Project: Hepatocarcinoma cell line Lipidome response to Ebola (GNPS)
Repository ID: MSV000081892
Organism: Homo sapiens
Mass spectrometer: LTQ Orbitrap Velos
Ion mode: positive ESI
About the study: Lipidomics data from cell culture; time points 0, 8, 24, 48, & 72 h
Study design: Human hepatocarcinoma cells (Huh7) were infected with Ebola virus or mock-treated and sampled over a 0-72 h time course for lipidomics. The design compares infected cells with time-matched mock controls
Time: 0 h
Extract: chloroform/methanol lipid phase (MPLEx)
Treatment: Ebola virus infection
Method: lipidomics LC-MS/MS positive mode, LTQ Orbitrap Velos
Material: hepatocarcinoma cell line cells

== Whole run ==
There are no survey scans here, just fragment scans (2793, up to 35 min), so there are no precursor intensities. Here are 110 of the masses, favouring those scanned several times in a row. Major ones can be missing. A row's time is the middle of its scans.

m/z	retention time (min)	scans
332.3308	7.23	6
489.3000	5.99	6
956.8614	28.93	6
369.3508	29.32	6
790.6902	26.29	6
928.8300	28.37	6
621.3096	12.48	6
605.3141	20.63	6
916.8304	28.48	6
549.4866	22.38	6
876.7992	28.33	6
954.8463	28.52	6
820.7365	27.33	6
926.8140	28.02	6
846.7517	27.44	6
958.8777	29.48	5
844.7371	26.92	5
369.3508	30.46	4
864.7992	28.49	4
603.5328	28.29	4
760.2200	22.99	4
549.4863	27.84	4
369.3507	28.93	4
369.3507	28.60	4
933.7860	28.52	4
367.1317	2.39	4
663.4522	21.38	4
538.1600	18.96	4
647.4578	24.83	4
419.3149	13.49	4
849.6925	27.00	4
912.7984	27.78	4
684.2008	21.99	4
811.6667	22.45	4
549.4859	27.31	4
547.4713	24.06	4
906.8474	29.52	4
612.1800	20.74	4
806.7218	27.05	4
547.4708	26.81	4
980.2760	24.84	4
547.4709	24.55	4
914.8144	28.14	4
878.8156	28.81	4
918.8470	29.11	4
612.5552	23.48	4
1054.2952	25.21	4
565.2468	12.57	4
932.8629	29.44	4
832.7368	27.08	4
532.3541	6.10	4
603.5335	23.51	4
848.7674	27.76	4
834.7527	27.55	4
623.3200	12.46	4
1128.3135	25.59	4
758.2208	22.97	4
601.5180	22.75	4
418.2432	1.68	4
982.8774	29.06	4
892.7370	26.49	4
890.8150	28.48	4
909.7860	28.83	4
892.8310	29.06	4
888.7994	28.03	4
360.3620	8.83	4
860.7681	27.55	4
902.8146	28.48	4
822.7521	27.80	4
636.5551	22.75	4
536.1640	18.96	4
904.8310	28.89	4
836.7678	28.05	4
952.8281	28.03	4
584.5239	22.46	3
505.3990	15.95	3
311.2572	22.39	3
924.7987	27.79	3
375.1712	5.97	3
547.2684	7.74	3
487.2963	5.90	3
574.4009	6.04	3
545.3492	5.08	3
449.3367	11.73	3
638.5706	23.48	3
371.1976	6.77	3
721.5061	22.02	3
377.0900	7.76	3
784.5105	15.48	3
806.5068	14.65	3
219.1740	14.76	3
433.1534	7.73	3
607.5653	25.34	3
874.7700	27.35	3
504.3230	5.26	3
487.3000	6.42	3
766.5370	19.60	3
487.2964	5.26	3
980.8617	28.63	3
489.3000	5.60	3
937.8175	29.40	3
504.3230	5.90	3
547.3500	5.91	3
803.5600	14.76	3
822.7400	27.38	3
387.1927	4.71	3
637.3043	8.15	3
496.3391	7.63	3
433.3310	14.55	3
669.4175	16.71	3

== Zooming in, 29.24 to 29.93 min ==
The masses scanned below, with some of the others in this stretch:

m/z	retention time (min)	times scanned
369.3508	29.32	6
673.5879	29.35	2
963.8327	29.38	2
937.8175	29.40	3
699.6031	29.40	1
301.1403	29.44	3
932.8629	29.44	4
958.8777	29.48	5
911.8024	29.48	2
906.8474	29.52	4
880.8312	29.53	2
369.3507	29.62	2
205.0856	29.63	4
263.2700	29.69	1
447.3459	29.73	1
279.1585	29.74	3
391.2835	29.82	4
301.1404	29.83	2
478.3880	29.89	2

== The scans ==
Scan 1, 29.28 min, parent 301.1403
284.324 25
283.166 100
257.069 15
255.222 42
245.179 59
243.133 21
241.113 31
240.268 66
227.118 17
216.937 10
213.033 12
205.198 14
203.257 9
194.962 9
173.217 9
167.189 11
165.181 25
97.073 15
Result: Ion formula probably C16H22NaO4+. This scan alone may not settle the call. Much of the strong signal is not assigned to this ion.

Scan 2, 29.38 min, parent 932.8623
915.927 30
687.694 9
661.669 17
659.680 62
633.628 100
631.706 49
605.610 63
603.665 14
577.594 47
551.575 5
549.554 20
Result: Ion formula probably C59H114NO6+.

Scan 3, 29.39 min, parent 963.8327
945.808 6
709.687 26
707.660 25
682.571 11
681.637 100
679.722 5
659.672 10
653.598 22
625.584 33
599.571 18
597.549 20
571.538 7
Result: Ion formula probably C61H112NaO6+.
Fragment ions: 599.571 C39H76NaO2+; 659.672 C45H87O2+; 681.637 C43H85O5+; 709.687 C49H89O2+

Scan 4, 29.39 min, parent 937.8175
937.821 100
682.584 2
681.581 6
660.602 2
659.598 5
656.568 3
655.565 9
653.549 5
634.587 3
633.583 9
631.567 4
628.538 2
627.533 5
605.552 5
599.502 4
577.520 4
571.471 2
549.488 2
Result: Ion C59H110NaO6+, likely [M+Na]+ of C59H110O6; structure open. Estimated probability 0.90. Likely class: Glycerolipids.
Fragment ions: 549.488 C35H65O4+; 577.520 C37H69O4+; 605.552 C39H73O4+; 631.567 C41H75O4+; 633.583 C41H77O4+; 653.549 C41H74NaO4+; 659.598 C43H79O4+; 681.581 C43H78NaO4+; 937.821 C59H110NaO6+ precursor

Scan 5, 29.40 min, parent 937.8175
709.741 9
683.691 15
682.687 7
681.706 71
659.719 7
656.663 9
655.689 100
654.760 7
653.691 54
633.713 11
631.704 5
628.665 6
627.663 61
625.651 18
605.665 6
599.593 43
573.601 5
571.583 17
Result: Composition C59H110NaO6+; not identified further. This scan alone may not settle the call.

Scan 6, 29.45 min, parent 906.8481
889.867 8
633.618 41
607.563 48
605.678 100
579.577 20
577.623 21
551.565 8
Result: Ion formula probably C57H112NO6+.

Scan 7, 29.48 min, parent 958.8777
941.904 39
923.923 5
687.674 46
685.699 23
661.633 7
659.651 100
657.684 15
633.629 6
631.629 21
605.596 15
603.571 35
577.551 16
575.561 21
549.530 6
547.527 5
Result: Ion formula probably C61H116NO6+.

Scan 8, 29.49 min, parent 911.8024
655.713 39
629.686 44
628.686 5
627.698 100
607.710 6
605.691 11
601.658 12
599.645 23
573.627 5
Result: Composition C57H108NaO6+; not identified further. This scan alone may not settle the call.

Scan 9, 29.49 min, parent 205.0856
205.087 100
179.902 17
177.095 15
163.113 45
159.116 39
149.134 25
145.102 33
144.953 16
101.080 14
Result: Ion formula probably C12H13O3+. This scan alone may not settle the call.

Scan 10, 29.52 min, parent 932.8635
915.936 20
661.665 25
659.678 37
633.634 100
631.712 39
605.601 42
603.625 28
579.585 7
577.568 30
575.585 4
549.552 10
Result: Comes out with scan 4, and together they fit one molecule, C59H110O6, as [M+Na]+ there and [M+NH4]+ here. That would make the ion C59H114NO6+.

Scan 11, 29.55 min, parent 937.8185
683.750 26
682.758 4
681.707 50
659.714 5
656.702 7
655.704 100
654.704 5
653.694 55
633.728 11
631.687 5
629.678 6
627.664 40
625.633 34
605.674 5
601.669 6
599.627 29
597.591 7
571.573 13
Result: Composition C59H110NaO6+; not identified further. This scan alone may not settle the call.

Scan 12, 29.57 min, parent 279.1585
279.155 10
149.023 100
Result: Ion C16H23O4+, likely [M+H]+ of C16H22O4; structure open. Estimated probability 0.77. Likely class: Benzene and substituted derivatives.
Fragment ions: 149.023 C8H5O3+
Structure candidates for C16H22O4 [M+H]+, most likely first: Dibutyl phthalate, CCCCOC(=O)c1ccccc1C(=O)OCCCC (27%); Diisobutyl phthalate, CC(C)COC(=O)c1ccccc1C(=O)OCC(C)C (7%); Octyl hydrogen phthalate, CCCCCCCCOC(=O)c1ccccc1C(=O)O (7%); something else (59%)

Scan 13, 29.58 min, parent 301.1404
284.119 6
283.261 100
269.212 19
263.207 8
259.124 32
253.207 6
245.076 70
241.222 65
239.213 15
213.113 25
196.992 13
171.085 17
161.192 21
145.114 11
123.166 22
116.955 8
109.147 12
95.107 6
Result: Ion formula probably C16H22NaO4+. This scan alone may not settle the call. Much of the strong signal is not assigned to this ion.

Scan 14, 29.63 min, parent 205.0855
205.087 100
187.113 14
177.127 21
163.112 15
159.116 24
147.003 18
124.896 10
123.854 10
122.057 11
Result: Ion formula probably C12H13O3+. This scan alone may not settle the call.

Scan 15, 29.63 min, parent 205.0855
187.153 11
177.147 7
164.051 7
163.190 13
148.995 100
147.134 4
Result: Ion formula probably C12H13O3+. This scan alone may not settle the call. Much of the strong signal is not assigned to this ion.

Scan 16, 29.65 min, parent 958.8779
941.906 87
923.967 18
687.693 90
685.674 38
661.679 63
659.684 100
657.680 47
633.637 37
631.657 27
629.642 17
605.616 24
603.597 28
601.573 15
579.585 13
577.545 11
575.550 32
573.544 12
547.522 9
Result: Ion formula probably C61H116NO6+.

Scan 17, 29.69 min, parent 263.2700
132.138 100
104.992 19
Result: Ion formula probably C14H35N2O2+. Estimated probability 0.74.
Fragment ions: 132.138 C7H18NO+

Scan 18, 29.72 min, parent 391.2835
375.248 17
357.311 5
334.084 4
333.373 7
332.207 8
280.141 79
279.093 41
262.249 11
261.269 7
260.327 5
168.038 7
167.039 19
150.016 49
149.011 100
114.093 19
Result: Composition C24H39O4+; not identified further. This scan alone may not settle the call. Much of the strong signal is not assigned to this ion.

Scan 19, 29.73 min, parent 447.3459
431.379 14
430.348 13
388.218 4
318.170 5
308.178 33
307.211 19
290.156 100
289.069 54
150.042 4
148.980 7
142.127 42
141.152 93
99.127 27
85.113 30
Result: Ion formula probably C28H47O4+. This scan alone may not settle the call. Much of the strong signal is not assigned to this ion.

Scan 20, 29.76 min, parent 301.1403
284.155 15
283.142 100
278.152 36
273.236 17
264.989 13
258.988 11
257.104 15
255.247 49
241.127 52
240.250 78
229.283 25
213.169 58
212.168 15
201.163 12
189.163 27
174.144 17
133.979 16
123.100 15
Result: Ion formula probably C16H22NaO4+. This scan alone may not settle the call. Much of the strong signal is not assigned to this ion.

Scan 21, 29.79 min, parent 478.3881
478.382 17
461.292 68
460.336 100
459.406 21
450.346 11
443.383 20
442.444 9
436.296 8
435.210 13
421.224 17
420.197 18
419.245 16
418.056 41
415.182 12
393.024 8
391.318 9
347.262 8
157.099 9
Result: Ion formula probably C29H52NO4+. This scan alone may not settle the call. Much of the strong signal is not assigned to this ion.

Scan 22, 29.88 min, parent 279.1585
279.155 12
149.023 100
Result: Ion C16H23O4+, likely [M+H]+ of C16H22O4; structure open. This scan alone may not settle the call. Estimated probability 0.72.
Fragment ions: 149.023 C8H5O3+
Structure candidates for C16H22O4 [M+H]+, most likely first: Dibutyl phthalate, CCCCOC(=O)c1ccccc1C(=O)OCCCC (25%); Octyl hydrogen phthalate, CCCCCCCCOC(=O)c1ccccc1C(=O)O (7%); Diisobutyl phthalate, CC(C)COC(=O)c1ccccc1C(=O)OCC(C)C (6%); something else (62%)

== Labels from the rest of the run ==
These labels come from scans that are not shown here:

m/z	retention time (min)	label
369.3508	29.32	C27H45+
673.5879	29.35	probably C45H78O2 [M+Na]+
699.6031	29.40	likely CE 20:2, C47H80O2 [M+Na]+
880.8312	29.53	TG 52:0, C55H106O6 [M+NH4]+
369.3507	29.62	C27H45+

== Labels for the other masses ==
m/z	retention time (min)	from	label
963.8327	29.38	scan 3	tentatively C61H112NaO6+
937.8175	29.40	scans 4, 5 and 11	probably C59H110O6 [M+Na]+
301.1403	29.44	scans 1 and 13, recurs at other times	tentatively C16H22NaO4+ (the spectrum may be mixed) (perhaps background, or a peak's tail)
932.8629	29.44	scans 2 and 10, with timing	probably [M+NH4]+ of the molecule that gives 937.8175 (C59H110O6)
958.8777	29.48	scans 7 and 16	tentatively C61H116NO6+
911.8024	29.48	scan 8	probably C57H108NaO6+
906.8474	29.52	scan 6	tentatively C57H112NO6+
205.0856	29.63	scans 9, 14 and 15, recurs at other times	tentatively C12H13O3+ (perhaps background, or a peak's tail)
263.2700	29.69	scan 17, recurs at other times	tentatively C14H35N2O2+ (perhaps background, or a peak's tail)
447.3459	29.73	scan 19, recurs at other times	tentatively C28H47O4+ (the spectrum may be mixed) (perhaps background, or a peak's tail)
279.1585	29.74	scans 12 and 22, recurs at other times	probably C16H22O4 [M+H]+ (perhaps background, or a peak's tail)
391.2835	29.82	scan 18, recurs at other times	probably C24H39O4+ (the spectrum may be mixed) (perhaps background, or a peak's tail)
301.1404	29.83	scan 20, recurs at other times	tentatively C16H22NaO4+ (the spectrum may be mixed) (perhaps background, or a peak's tail)
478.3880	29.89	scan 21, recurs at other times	tentatively C29H52NO4+ (the spectrum may be mixed) (perhaps background, or a peak's tail)

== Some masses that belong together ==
- At 29.40 min, 2 masses probably come from one molecule, C59H110O6: 937.8175 [M+Na]+ and 932.8629 [M+NH4]+.